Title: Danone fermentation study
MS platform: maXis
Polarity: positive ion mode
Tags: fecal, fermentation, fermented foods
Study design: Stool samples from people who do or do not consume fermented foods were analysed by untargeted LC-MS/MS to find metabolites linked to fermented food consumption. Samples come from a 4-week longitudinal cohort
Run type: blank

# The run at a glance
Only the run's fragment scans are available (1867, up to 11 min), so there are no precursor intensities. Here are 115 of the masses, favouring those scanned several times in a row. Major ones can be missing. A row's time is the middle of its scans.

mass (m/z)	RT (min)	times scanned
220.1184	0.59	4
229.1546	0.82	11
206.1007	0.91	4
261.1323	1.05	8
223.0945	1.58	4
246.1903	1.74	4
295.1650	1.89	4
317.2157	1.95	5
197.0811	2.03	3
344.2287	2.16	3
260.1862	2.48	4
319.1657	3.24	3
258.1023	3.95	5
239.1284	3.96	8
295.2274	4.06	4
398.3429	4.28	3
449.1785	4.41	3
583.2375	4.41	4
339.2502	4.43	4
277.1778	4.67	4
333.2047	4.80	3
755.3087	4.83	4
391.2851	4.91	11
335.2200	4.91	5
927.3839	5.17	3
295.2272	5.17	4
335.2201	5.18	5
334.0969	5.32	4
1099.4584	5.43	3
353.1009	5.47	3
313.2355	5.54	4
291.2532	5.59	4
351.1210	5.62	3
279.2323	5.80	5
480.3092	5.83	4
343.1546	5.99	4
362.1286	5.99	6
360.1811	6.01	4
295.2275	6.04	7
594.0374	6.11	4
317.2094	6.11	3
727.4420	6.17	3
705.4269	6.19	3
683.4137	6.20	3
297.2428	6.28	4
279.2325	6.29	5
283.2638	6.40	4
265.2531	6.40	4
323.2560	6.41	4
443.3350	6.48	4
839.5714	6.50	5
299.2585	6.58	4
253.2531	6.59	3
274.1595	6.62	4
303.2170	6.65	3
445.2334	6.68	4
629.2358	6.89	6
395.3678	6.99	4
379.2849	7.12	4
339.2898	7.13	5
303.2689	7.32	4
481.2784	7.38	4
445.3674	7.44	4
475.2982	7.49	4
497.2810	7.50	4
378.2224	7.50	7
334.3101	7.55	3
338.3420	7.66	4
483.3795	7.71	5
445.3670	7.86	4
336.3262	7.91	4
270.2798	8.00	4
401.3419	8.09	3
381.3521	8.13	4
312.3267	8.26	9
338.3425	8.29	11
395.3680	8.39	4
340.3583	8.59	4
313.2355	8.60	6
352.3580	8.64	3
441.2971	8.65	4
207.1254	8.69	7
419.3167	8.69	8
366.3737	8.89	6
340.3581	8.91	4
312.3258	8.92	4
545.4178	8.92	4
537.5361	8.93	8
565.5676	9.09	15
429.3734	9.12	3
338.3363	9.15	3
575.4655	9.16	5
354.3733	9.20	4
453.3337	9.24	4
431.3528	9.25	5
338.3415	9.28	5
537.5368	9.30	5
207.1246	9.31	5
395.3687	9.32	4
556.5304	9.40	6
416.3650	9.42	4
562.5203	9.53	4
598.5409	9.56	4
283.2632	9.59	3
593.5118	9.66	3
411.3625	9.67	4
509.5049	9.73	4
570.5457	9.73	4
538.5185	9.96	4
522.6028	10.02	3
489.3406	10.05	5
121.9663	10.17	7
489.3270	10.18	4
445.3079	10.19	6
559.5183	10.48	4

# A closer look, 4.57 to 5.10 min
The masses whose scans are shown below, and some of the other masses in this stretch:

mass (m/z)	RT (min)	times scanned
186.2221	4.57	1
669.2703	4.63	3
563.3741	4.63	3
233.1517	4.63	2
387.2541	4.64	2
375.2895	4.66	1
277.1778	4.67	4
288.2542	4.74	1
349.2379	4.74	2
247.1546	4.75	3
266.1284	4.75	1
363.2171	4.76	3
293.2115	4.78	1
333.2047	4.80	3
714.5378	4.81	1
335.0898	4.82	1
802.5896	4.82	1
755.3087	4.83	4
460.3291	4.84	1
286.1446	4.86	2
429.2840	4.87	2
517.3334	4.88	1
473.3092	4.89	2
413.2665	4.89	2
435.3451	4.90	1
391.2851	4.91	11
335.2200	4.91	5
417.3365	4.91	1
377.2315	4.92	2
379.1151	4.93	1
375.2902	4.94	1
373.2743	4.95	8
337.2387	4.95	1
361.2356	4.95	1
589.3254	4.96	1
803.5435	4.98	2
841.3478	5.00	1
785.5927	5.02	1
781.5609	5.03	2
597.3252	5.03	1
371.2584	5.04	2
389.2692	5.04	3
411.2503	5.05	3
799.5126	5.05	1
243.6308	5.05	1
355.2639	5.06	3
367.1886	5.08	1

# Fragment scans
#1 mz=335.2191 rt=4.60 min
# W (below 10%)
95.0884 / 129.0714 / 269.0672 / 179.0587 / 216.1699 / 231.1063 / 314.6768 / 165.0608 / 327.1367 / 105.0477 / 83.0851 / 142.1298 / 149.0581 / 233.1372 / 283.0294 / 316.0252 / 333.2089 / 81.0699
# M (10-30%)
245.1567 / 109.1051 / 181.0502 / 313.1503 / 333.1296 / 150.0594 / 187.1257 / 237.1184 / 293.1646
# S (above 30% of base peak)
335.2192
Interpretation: Best ion formula, uncertain: C18H32NaO4+. The call may need more than this one scan.

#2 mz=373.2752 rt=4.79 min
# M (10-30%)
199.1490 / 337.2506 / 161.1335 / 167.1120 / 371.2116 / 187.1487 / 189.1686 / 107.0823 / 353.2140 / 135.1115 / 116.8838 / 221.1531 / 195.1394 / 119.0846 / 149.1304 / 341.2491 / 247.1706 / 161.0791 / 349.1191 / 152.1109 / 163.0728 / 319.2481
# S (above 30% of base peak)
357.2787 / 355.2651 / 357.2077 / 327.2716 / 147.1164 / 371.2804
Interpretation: Precursor loses H2O to 355.2651, CH4O to 341.2491, CH2O2 to 327.2716. Fragments with one fitting formula: 161.1335 C12H17+.

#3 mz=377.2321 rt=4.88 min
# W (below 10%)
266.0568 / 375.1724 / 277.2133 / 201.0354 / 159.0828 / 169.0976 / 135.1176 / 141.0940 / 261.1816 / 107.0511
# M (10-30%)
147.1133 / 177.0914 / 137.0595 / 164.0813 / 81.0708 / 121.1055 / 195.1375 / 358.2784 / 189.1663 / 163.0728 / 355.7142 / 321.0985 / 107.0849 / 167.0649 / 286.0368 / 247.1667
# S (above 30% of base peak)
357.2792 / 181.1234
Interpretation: Best ion formula, uncertain: C22H33O5+. Some main peaks are unassigned, so the spectrum may be mixed.

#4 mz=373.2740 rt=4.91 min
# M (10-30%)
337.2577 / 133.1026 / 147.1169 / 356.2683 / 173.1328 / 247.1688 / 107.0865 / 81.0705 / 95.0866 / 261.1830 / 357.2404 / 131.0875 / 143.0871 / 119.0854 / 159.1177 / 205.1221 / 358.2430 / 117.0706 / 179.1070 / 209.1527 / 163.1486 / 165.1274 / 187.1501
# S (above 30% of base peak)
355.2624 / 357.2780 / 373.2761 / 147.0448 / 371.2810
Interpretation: The ion is C24H37O3+.

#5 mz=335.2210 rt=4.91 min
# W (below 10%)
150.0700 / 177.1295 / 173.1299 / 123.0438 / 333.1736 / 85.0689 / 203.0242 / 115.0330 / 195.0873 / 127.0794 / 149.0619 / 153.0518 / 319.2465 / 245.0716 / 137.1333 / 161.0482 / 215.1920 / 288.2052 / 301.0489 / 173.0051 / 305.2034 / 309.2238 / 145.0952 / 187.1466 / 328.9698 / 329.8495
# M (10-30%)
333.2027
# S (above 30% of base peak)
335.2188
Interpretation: Fragments with one fitting formula: 137.1333 C10H17+.

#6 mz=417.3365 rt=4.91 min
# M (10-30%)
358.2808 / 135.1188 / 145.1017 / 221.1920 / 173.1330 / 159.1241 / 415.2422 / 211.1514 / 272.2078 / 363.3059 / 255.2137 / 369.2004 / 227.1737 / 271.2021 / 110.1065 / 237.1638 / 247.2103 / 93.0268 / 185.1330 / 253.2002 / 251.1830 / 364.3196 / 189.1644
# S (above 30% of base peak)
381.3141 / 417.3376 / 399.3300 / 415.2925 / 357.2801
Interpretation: The ion is C27H45O3+.

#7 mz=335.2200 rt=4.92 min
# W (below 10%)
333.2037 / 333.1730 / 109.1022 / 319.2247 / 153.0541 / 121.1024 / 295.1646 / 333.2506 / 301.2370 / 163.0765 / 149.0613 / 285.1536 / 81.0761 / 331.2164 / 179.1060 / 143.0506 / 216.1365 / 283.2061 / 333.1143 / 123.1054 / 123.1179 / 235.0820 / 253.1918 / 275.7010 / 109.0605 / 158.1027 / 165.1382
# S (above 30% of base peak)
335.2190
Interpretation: Best ion formula, uncertain: C18H32NaO4+.

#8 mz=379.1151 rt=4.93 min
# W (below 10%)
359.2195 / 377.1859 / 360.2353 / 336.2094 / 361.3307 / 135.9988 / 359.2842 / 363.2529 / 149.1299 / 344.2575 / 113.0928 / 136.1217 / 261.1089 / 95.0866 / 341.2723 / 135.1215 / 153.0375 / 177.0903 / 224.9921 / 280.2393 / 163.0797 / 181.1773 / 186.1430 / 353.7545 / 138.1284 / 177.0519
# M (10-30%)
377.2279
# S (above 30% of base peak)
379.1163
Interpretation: Fragments with one fitting formula: 138.1284 C9H16N+, 95.0866 C7H11+.

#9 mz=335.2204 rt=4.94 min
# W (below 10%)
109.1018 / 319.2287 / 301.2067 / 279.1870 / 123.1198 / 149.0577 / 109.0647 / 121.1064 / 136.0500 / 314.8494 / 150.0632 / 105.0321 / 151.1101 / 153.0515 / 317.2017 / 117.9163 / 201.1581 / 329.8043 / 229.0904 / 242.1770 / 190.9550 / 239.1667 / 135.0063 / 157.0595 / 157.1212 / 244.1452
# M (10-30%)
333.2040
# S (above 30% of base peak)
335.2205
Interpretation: Fragments with one fitting formula: 109.1018 C8H13+.

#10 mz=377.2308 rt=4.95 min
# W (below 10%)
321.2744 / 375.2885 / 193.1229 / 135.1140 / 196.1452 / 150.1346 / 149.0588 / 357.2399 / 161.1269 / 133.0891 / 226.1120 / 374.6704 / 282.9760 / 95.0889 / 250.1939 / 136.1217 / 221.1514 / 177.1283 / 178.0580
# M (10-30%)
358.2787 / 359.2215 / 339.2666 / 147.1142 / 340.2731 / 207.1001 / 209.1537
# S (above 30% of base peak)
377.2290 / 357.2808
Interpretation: Precursor loses H2O to 359.2215.

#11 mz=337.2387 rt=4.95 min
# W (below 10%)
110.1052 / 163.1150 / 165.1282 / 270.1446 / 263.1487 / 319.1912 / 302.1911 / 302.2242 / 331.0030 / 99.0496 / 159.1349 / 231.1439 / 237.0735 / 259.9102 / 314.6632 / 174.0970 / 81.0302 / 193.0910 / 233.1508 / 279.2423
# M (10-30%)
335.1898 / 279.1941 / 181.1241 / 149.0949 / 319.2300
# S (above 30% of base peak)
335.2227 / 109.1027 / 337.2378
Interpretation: Best ion formula, uncertain: C20H33O4+.

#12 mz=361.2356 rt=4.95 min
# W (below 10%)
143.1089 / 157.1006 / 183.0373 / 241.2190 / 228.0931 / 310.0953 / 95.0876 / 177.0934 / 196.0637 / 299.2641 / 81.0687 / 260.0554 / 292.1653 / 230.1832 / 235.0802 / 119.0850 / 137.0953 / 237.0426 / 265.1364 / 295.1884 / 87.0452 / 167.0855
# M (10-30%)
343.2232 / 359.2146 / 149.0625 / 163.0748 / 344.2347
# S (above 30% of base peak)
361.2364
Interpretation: Best ion formula, uncertain: C20H34NaO4+.

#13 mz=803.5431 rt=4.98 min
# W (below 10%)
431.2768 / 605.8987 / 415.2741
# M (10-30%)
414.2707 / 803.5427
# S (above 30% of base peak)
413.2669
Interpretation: The ion is C48H76NaO8+. Estimated probability 1.00.
Peak formulas, by exact mass: 803.5427 C48H76NaO8+ (precursor); 413.2669 C24H38NaO4+

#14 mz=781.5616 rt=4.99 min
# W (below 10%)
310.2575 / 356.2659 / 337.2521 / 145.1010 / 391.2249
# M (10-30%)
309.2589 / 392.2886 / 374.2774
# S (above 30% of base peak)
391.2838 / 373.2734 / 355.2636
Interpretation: Best ion formula, uncertain: C48H77O8+. Another ion of the same compound would help confirm this.

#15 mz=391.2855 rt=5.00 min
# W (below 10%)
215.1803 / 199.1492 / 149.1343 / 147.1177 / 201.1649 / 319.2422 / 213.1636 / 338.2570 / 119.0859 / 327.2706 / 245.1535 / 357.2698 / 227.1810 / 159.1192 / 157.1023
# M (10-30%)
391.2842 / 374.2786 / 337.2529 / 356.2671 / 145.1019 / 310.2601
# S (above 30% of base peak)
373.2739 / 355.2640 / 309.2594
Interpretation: 12-Ketolithocholic acid, C24H38O4, [M+H]+, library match (level 2). SMILES CC(CCC(=O)O)C1CCC2C3CCC4CC(O)CCC4(C)C3CC(=O)C12C.
Peak formulas, by exact mass: 391.2842 C24H39O4+ (precursor); 373.2739 C24H37O3+ loss of H2O; 355.2640 C24H35O2+ loss of 2 H2O; 337.2529 C24H33O+ loss of 3 H2O; 327.2706 C23H35O+ loss of CH2O2 + H2O; 319.2422 C24H31+; 309.2594 C23H33+; 245.1535 C16H21O2+; 227.1810 C17H23+; 215.1803 C16H23+; 213.1636 C16H21+; 201.1649 C15H21+; 199.1492 C15H19+; 145.1019 C11H13+

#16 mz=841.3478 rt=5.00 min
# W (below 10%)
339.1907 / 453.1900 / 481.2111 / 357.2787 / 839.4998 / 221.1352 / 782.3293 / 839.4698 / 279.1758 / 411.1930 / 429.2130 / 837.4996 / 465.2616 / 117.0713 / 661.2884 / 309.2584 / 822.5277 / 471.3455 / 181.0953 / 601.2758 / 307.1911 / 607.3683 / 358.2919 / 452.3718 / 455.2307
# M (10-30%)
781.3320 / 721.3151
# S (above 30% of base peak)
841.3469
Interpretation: Best ion formula, uncertain: C38H58NaO19+. Estimated probability 0.57.
Peak formulas, by exact mass: 841.3469 C38H58NaO19+ (precursor); 661.2884 C32H46NaO13+; 601.2758 C25H45O16+; 481.2111 C24H33O10+; 471.3455 C28H48NaO4+; 465.2616 C27H38NaO5+; 455.2307 C23H35O9+; 453.1900 C24H30NaO7+; 279.1758 C20H23O+; 117.0713 C9H9+

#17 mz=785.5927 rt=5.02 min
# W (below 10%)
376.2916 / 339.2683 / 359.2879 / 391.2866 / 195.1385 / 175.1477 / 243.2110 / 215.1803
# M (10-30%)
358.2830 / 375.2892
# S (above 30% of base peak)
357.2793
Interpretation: The ion is C48H81O8+. Estimated probability 1.00.
Peak formulas, by exact mass: 391.2866 C24H39O4+; 375.2892 C24H39O3+; 357.2793 C24H37O2+; 339.2683 C24H35O+; 195.1385 C12H19O2+

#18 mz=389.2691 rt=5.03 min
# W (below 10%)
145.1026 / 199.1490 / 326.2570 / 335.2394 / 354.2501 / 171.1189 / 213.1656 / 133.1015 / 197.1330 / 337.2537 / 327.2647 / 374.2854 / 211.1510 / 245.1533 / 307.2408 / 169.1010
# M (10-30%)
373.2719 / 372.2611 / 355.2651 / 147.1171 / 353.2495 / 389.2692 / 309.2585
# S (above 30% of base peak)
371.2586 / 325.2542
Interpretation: The ion is C24H37O4+. Estimated probability 1.00.
Peak formulas, by exact mass: 389.2692 C24H37O4+ (precursor); 371.2586 C24H35O3+ loss of H2O; 353.2495 C24H33O2+ loss of 2 H2O; 335.2394 C24H31O+ loss of 3 H2O; 325.2542 C23H33O+ loss of CH2O2 + H2O; 309.2585 C23H33+ loss of CH4O4; 213.1656 C16H21+; 199.1490 C15H19+; 197.1330 C15H17+; 147.1171 C11H15+; 145.1026 C11H13+; 133.1015 C10H13+

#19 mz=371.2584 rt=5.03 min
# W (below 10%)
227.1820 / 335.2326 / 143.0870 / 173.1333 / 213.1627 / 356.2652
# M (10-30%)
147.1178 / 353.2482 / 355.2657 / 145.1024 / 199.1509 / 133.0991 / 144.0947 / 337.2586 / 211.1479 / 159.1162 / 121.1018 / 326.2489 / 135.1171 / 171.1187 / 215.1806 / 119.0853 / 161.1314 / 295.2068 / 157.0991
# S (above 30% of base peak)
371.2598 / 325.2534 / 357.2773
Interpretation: The ion is C24H35O3+.

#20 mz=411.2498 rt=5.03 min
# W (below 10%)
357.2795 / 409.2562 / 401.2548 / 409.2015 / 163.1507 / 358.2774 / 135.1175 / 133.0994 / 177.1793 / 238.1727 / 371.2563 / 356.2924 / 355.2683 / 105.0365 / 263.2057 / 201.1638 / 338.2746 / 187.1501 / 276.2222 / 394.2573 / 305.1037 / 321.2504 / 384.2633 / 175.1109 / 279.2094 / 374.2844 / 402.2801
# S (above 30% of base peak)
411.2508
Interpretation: The ion is C24H36NaO4+. Another ion of the same compound would help confirm this.

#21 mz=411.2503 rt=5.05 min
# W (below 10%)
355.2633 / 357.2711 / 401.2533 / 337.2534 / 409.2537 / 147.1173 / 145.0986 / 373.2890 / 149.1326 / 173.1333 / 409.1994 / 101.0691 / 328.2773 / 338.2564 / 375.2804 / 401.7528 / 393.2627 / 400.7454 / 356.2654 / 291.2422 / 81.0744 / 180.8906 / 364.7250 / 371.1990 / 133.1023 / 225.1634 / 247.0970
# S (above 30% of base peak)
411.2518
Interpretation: The ion is C24H36NaO4+. Another ion of the same compound would help confirm this.

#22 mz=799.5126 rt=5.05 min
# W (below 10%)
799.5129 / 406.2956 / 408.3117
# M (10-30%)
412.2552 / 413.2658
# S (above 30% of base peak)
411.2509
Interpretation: The ion is C48H72NaO8+. Estimated probability 1.00.
Peak formulas, by exact mass: 799.5129 C48H72NaO8+ (precursor); 413.2658 C24H38NaO4+; 411.2509 C24H36NaO4+

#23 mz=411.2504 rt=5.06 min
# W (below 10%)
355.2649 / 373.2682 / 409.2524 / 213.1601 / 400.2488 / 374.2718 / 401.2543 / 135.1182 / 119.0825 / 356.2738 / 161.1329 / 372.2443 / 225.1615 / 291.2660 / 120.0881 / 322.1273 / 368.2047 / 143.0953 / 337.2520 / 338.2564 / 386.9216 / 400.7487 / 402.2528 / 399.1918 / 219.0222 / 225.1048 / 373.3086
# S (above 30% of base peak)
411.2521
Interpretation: Best ion formula, uncertain: C24H36NaO4+.

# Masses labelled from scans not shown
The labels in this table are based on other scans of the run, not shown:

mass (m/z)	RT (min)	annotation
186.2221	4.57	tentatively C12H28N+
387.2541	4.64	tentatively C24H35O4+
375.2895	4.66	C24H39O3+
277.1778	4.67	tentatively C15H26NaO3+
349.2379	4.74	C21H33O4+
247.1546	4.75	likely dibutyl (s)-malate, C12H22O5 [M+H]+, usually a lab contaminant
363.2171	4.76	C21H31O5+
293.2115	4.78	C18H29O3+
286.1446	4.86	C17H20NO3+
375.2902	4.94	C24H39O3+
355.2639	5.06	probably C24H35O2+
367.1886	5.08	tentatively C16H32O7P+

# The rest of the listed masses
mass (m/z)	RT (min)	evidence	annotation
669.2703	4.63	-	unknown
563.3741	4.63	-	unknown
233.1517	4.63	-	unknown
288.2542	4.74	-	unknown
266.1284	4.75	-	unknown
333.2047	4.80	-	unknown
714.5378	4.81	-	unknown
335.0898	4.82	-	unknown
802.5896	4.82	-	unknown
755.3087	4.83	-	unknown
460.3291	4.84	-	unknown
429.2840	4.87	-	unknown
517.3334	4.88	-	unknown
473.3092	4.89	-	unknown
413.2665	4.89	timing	probably [M+Na]+ of the molecule that gives 391.2851 (putatively 12-Ketolithocholic acid)
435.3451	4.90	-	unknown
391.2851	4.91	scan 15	putatively 12-Ketolithocholic acid, C24H38O4 [M+H]+
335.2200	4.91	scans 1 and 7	tentatively C18H32NaO4+
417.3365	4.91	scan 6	probably C27H45O3+
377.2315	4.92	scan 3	tentatively C22H33O5+ (the spectrum may be mixed)
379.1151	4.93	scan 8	unknown
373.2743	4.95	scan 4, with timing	probably [M+H-H2O]+ of the molecule that gives 391.2851 (putatively 12-Ketolithocholic acid)
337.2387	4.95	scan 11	tentatively C20H33O4+
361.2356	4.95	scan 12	tentatively C20H34NaO4+
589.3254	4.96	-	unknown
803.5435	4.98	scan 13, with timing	probably [2M+Na]+ of the molecule that gives 391.2851 (putatively 12-Ketolithocholic acid)
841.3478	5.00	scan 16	tentatively C38H58NaO19+
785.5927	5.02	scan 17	C48H81O8+
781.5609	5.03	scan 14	tentatively C48H77O8+
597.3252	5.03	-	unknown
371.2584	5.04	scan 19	probably C24H35O3+
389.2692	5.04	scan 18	C24H37O4+
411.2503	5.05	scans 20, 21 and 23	probably C24H36NaO4+
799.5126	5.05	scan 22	C48H72NaO8+
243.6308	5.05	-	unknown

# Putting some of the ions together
- At 4.91 min, 4 masses probably come from one molecule, putatively 12-Ketolithocholic acid (C24H38O4): 391.2851 [M+H]+, 413.2665 [M+Na]+, 373.2743 [M+H-H2O]+ and 803.5435 [2M+Na]+.